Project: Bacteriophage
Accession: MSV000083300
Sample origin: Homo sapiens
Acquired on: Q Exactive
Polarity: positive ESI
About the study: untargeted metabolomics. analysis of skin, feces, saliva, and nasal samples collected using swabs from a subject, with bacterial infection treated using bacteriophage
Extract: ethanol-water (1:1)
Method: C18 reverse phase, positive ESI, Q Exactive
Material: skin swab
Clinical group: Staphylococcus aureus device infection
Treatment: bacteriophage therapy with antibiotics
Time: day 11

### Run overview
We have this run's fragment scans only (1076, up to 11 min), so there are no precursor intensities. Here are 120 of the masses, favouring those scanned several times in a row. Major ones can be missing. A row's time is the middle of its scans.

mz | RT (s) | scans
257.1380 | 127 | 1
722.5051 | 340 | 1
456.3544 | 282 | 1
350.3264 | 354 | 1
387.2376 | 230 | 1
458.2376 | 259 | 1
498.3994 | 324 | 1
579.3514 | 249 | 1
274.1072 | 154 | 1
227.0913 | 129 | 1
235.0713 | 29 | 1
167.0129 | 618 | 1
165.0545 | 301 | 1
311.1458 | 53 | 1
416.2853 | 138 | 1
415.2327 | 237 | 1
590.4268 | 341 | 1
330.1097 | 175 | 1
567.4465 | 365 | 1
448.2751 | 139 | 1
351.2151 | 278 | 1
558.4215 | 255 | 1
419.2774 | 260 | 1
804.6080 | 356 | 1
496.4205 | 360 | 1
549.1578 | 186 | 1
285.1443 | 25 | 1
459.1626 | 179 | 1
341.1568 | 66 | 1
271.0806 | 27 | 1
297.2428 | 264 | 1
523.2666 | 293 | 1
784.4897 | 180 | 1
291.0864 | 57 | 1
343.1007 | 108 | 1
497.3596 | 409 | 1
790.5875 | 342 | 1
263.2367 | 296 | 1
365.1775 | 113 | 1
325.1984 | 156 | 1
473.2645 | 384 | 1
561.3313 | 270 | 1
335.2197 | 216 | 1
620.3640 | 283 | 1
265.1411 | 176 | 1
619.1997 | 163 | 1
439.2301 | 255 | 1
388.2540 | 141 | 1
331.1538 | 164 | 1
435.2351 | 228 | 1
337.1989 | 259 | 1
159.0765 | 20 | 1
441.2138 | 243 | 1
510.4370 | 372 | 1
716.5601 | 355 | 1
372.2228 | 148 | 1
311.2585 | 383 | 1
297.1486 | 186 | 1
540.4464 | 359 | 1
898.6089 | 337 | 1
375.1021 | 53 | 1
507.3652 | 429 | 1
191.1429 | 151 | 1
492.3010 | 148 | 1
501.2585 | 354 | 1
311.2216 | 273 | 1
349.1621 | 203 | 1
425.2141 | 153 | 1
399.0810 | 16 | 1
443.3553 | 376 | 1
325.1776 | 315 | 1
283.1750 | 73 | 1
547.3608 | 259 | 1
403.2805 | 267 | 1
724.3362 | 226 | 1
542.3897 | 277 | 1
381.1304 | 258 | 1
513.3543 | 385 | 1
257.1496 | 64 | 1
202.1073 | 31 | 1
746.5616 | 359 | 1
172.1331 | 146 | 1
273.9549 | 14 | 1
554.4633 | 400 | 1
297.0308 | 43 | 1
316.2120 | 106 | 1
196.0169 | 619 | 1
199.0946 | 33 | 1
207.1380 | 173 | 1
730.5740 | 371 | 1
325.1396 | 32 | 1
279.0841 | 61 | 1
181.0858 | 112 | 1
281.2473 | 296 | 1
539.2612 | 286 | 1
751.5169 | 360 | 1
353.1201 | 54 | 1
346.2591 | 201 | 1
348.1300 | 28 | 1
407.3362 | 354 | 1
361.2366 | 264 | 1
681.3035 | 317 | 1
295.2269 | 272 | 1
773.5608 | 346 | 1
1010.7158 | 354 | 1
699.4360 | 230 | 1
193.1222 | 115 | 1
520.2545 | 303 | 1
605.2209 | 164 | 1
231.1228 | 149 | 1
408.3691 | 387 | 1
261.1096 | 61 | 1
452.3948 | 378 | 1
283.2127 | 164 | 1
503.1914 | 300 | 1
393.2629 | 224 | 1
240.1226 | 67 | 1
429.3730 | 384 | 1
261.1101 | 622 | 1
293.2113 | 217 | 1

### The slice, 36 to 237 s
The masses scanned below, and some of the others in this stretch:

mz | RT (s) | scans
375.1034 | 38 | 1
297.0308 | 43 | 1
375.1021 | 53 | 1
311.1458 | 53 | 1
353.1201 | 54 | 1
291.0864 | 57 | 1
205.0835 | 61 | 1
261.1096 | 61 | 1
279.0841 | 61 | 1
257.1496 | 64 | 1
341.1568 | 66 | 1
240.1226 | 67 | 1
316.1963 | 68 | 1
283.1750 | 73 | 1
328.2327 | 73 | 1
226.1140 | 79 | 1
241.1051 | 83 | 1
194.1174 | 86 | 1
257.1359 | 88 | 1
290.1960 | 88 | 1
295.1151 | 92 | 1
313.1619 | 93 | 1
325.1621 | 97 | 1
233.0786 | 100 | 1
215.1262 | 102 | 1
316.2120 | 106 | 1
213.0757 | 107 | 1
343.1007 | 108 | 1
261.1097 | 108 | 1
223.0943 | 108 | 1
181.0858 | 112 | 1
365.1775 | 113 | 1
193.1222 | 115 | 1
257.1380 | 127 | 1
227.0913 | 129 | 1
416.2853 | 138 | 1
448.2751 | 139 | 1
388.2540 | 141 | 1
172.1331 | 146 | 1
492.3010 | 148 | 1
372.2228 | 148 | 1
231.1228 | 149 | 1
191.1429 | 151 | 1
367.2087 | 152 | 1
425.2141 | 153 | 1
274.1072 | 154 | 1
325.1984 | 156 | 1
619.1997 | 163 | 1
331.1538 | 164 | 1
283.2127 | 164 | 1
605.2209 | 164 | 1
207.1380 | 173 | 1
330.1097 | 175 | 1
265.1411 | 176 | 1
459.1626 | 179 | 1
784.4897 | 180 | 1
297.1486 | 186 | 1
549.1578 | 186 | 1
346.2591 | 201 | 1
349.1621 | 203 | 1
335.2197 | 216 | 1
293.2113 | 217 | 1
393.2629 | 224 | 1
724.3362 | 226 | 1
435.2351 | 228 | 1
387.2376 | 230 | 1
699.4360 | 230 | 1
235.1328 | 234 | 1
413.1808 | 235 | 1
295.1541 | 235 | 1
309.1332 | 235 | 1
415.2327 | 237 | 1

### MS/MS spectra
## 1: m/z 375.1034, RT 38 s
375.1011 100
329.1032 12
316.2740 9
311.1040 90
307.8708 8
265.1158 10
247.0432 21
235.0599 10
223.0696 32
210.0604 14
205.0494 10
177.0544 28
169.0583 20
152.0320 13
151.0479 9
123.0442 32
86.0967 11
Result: C13H24N2NaO5S2+; most likely C13H24N2O5S2 as [M+Na]+. No structure assigned. A better scan would help confirm this.
Fragment ions:
86.0967 C5H12N+
123.0442 C7H7O2+
151.0479 C5H8N2NaO2+
152.0320 C5H7NNaO3+
169.0583 C5H10N2NaO3+
177.0544 C10H9O3+
205.0494 C11H9O4+
247.0432 C8H16NaO3S2+
265.1158 C11H18N2NaO4+
311.1040 C12H20N2NaO4S+ (loss of CH4OS)
375.1011 precursor

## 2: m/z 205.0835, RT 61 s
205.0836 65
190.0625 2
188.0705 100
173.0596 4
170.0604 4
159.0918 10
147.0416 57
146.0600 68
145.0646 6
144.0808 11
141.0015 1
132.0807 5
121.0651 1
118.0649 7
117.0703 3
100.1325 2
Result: Ion formula probably C10H14NaO3+. A better scan would help confirm this. Some main peaks are unassigned, so the spectrum may be mixed.

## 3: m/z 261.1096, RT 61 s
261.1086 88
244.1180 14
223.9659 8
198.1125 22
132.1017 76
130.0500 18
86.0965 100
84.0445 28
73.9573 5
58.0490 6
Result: By mass alone: 132.1017 C6H14NO2+, 130.0500 C5H8NO3+, 86.0965 C5H12N+, 84.0445 C4H6NO+.

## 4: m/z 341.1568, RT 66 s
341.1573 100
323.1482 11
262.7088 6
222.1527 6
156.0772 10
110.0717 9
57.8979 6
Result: Ion formula probably C15H26NaO7+. A better scan would help confirm this.

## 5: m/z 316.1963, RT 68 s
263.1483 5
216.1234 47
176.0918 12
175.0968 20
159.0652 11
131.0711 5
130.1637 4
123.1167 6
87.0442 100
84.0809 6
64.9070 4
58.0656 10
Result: Ion formula probably C12H30NO8+. This ion alone may not settle the call.
Fragment ions:
58.0656 C3H8N+
84.0809 C5H10N+
87.0442 C4H7O2+
123.1167 C9H15+
131.0711 C6H11O3+
159.0652 C7H11O4+
216.1234 C10H18NO4+
263.1483 C12H23O6+ (loss of 2 H2O + NH3)

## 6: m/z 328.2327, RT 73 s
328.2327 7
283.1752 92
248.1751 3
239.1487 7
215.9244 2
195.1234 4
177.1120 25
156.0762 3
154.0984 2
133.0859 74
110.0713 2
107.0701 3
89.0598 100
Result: [M+NH4]+ of C14H30O7; best candidate, uncertain: CCOCCOCCOCCOCCOCCOCCO.
Candidates for C14H30O7 [M+NH4]+, with the chance of each:
CCOCCOCCOCCOCCOCCOCCO 63%
not listed 37%
Fragment ions:
89.0598 C4H9O2+
133.0859 C6H13O3+
177.1120 C8H17O4+
239.1487 C10H23O6+ (loss of C4H11NO)
283.1752 C12H27O7+ (loss of C2H7N)
328.2327 precursor

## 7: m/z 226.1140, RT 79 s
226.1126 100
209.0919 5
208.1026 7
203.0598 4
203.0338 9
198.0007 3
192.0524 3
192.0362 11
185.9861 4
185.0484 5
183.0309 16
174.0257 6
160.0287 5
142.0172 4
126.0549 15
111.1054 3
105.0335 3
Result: Mass differences fit H2O to 208.1026.

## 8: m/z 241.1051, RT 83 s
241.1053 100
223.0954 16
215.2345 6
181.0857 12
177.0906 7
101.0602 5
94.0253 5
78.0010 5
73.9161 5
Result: Ion formula probably C10H18NaO5+. A better scan would help confirm this.

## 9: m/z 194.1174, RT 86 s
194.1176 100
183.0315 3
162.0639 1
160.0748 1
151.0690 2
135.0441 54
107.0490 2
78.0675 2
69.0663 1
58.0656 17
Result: C11H16NO2+; most likely C11H16NO2 as [M]+. No structure assigned.
Candidates for C11H16NO2 [M]+, with the chance of each:
(4-carboxyphenyl)methyl-trimethylazanium, C[N+](C)(C)Cc1ccc(C(=O)O)cc1 51%
(3-carboxyphenyl)methyl-trimethylazanium, C[N+](C)(C)Cc1cccc(C(=O)O)c1 6%
not listed 43%
Fragment ions:
58.0656 C3H8N+
135.0441 C8H7O2+ (loss of C3H9N)
194.1176 precursor

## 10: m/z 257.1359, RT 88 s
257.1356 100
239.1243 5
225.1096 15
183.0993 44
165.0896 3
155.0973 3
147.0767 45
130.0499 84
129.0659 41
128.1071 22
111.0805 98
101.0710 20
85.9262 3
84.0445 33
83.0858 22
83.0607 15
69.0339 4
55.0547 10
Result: The ion is C11H22NaO5+. A better scan would help confirm this.

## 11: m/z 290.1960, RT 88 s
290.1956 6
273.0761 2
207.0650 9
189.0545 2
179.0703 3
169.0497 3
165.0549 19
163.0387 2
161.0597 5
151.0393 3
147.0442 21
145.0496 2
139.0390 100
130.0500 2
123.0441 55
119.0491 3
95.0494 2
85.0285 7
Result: By mass alone: 85.0285 C4H5O2+.

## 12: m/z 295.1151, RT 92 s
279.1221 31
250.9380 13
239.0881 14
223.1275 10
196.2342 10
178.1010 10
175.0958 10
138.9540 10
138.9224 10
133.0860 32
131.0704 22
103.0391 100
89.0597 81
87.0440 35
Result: Ion formula probably C13H20NaO6+. May be an in-source fragment.
Fragment ions:
87.0440 C4H7O2+
89.0597 C4H9O2+
103.0391 C4H7O3+
131.0704 C6H11O3+
133.0860 C6H13O3+
175.0958 C8H15O4+

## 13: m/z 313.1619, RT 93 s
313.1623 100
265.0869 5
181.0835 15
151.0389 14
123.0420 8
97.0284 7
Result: Ion formula probably C14H26NaO6+.
Fragment ions:
97.0284 C5H5O2+
123.0420 C5H8NaO2+
151.0389 C8H7O3+
181.0835 C8H14NaO3+
313.1623 precursor

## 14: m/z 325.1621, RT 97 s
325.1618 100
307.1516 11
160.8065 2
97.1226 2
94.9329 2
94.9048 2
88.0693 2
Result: Ion formula probably C15H26NaO6+.

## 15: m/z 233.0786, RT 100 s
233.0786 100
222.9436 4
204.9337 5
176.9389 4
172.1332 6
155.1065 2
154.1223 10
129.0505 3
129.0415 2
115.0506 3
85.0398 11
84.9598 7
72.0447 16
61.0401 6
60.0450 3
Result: Likely inorganic or metal-containing ion. A better scan would help confirm this.

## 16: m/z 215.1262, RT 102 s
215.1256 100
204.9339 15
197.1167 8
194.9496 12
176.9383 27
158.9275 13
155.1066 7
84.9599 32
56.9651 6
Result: Likely inorganic or metal-containing ion.

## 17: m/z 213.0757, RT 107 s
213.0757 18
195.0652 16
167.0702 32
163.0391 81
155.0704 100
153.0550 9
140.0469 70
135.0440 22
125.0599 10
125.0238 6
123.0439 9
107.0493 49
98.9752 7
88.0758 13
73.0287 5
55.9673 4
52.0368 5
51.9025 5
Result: Likely Danielone, COc1cc(C(=O)CO)cc(OC)c1O (C10H12O5, [M+H]+).
Candidates for C10H12O5 [M+H]+, with the chance of each:
Danielone, COc1cc(C(=O)CO)cc(OC)c1O 75%
not listed 25%
Fragment ions:
73.0287 C3H5O2+
107.0493 C7H7O+
123.0439 C7H7O2+ (loss of C3H6O3)
125.0238 C6H5O3+ (loss of C4H8O2)
125.0599 C7H9O2+ (loss of C3H4O3)
135.0440 C8H7O2+ methylenedioxybenzyl or methoxybenzoyl
140.0469 C7H8O3+•
153.0550 C8H9O3+ (loss of C2H4O2)
155.0704 C8H11O3+ (loss of C2H2O2)
163.0391 C9H7O3+
167.0702 C9H11O3+ (loss of CH2O2)
195.0652 C10H11O4+ (loss of H2O)
213.0757 precursor

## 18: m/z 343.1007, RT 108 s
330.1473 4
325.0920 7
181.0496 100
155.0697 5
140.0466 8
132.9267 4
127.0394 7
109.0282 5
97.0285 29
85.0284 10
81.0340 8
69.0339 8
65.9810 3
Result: Tentatively COc1cc(C(=O)OCC2OC(O)C(O)C(O)C2O)cc(OC)c1O or a related isomer (C15H20O10, [M+H-H2O]+). Class: Tannins.
Fragment ions:
69.0339 C4H5O+
81.0340 C5H5O+
85.0284 C4H5O2+
97.0285 C5H5O2+
109.0282 C6H5O2+
127.0394 C6H7O3+
155.0697 C8H11O3+
181.0496 C9H9O4+
325.0920 C15H17O8+ (loss of H2O)

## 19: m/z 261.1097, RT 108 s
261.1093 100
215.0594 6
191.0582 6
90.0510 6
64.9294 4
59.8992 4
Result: Ion formula probably C13H18NaO4+. This ion alone may not settle the call.

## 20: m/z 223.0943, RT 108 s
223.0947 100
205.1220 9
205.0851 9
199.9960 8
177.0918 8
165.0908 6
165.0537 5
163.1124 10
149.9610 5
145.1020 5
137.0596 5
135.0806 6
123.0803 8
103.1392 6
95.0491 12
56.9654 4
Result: Ion formula probably C10H16NaO4+. A better scan would help confirm this.

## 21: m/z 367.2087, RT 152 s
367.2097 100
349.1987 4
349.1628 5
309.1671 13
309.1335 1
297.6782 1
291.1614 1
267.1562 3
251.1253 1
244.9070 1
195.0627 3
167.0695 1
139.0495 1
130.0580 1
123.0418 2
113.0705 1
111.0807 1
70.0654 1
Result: C18H32NaO6+; most likely C18H32O6 as [M+Na]+. No structure assigned.
Fragment ions:
111.0807 C7H11O+
123.0418 C5H8NaO2+
167.0695 C9H11O3+
195.0627 C8H12NaO4+
251.1253 C12H20NaO4+
267.1562 C13H24NaO4+
309.1671 C15H26NaO5+ (loss of C3H6O)
349.1987 C18H30NaO5+ (loss of H2O)
367.2097 precursor

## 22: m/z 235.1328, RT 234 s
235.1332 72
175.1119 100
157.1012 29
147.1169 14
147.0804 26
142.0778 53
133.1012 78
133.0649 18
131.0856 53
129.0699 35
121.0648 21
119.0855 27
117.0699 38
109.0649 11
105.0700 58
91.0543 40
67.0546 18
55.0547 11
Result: The ion is C14H19O3+.
Fragment ions:
55.0547 C4H7+
67.0546 C5H7+
91.0543 C7H7+
105.0700 C8H9+
109.0649 C7H9O+
117.0699 C9H9+
119.0855 C9H11+
121.0648 C8H9O+
129.0699 C10H9+
131.0856 C10H11+
133.0649 C9H9O+
133.1012 C10H13+
142.0778 C11H10+•
147.0804 C10H11O+ (loss of C4H8O2)
147.1169 C11H15+ (loss of C3H4O3)
157.1012 C12H13+ (loss of C2H6O3)
175.1119 C12H15O+ (loss of C2H4O2)
235.1332 precursor

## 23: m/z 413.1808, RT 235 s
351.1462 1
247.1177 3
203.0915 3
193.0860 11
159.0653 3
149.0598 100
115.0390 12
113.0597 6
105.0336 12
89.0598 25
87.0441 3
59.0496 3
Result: C20H29O9+; most likely C20H28O9 as [M+H]+. No structure assigned.
Fragment ions:
89.0598 C4H9O2+
105.0336 C7H5O+
113.0597 C6H9O2+
115.0390 C5H7O3+
149.0598 C9H9O2+
193.0860 C11H13O3+

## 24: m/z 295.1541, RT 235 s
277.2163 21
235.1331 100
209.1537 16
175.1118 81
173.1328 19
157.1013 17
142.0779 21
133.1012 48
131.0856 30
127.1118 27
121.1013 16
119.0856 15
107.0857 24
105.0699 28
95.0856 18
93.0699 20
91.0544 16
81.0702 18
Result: C16H23O5+; most likely C16H22O5 as [M+H]+. No structure assigned.
Fragment ions:
81.0702 C6H9+
91.0544 C7H7+
93.0699 C7H9+
95.0856 C7H11+
105.0699 C8H9+
107.0857 C8H11+
119.0856 C9H11+
121.1013 C9H13+
127.1118 C8H15O+
131.0856 C10H11+
133.1012 C10H13+
142.0779 C11H10+•
157.1013 C12H13+
173.1328 C13H17+
175.1118 C12H15O+
209.1537 C13H21O2+ (loss of C3H2O3)
235.1331 C14H19O3+ (loss of C2H4O2)

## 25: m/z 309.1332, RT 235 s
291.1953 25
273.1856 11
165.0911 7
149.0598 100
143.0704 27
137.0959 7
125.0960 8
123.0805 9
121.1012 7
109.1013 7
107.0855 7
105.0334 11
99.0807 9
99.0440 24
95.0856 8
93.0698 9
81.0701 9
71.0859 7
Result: C16H21O6+; most likely C16H20O6 as [M+H]+. No structure assigned.
Candidates for C16H20O6 [M+H]+, with the chance of each:
CC(=O)CCC(=O)OCCOCCOC(=O)c1ccccc1 (in silico) 21%
not listed 79%
Fragment ions:
71.0859 C5H11+
81.0701 C6H9+
93.0698 C7H9+
95.0856 C7H11+
99.0440 C5H7O2+
99.0807 C6H11O+
105.0334 C7H5O+
107.0855 C8H11+
109.1013 C8H13+
121.1012 C9H13+
123.0805 C8H11O+
125.0960 C8H13O+
137.0959 C9H13O+
143.0704 C7H11O3+
149.0598 C9H9O2+
165.0911 C10H13O2+

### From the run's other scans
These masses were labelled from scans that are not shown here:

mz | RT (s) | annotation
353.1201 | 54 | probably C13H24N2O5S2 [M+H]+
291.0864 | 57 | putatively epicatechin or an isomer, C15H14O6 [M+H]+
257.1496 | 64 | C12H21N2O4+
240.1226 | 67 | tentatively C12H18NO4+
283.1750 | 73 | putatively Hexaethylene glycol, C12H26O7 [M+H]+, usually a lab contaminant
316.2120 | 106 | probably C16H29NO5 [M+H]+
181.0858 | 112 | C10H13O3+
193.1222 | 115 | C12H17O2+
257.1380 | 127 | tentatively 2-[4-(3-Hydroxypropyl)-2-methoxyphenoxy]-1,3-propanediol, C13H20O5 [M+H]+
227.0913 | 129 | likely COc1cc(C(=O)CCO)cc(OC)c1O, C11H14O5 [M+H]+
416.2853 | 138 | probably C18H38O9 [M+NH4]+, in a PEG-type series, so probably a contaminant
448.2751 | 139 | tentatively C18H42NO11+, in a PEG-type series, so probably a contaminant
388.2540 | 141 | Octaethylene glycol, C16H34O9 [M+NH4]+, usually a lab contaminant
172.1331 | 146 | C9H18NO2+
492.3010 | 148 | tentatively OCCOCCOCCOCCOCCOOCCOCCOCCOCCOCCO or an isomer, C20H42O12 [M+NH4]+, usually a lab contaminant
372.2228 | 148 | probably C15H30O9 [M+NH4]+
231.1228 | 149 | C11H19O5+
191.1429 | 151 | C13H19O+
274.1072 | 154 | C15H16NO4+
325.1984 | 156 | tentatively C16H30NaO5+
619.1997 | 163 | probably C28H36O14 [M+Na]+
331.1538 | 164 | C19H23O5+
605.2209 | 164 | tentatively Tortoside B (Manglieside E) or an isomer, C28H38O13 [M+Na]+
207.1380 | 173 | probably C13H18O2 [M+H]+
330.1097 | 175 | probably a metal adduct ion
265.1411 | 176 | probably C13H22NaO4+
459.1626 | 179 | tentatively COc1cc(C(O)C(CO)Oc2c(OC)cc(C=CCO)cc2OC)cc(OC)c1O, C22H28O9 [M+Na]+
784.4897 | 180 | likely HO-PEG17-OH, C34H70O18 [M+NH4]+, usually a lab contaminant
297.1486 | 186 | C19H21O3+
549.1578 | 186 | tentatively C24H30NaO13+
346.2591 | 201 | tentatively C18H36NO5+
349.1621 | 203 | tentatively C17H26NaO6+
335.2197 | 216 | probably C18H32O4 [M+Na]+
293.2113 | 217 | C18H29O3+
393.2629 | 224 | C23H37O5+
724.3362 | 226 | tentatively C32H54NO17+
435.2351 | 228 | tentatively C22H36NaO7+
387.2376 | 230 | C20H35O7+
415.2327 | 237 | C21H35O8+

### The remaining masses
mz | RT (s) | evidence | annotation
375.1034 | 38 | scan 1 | probably C13H24N2O5S2 [M+Na]+
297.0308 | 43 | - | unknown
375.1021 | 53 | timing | probably [M+Na]+ of the molecule that gives 353.1201 (C13H24N2O5S2)
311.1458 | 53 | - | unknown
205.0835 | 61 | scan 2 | tentatively C10H14NaO3+ (the spectrum may be mixed)
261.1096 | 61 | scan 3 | unknown
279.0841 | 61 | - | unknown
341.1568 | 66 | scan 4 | tentatively C15H26NaO7+
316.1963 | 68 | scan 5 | tentatively C12H30NO8+
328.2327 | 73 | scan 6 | tentatively CCOCCOCCOCCOCCOCCOCCO, C14H30O7 [M+NH4]+, usually a lab contaminant
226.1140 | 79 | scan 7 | unknown
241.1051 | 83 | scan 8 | tentatively C10H18NaO5+
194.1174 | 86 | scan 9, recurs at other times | probably C11H16NO2 [M]+ (perhaps background, or a peak's tail)
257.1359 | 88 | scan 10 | probably C11H22NaO5+
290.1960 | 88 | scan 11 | unknown
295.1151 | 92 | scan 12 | tentatively C13H20NaO6+
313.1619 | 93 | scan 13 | tentatively C14H26NaO6+
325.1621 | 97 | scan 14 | tentatively C15H26NaO6+
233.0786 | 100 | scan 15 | probably an inorganic or metal-containing ion
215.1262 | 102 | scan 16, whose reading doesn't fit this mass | unknown
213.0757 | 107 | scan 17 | likely Danielone, C10H12O5 [M+H]+
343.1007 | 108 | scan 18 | tentatively COc1cc(C(=O)OCC2OC(O)C(O)C(O)C2O)cc(OC)c1O or an isomer, C15H20O10 [M+H-H2O]+
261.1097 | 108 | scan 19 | tentatively C13H18NaO4+
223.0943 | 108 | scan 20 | tentatively C10H16NaO4+
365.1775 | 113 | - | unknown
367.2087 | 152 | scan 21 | probably C18H32O6 [M+Na]+
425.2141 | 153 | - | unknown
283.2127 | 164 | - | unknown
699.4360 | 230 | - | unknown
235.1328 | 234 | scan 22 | C14H19O3+
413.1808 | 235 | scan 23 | probably C20H28O9 [M+H]+
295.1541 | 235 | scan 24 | probably C16H22O5 [M+H]+
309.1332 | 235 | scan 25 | probably C16H20O6 [M+H]+

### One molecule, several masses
- At 54 s, 2 masses probably come from one molecule, C13H24N2O5S2: 353.1201 [M+H]+ and 375.1021 [M+Na]+.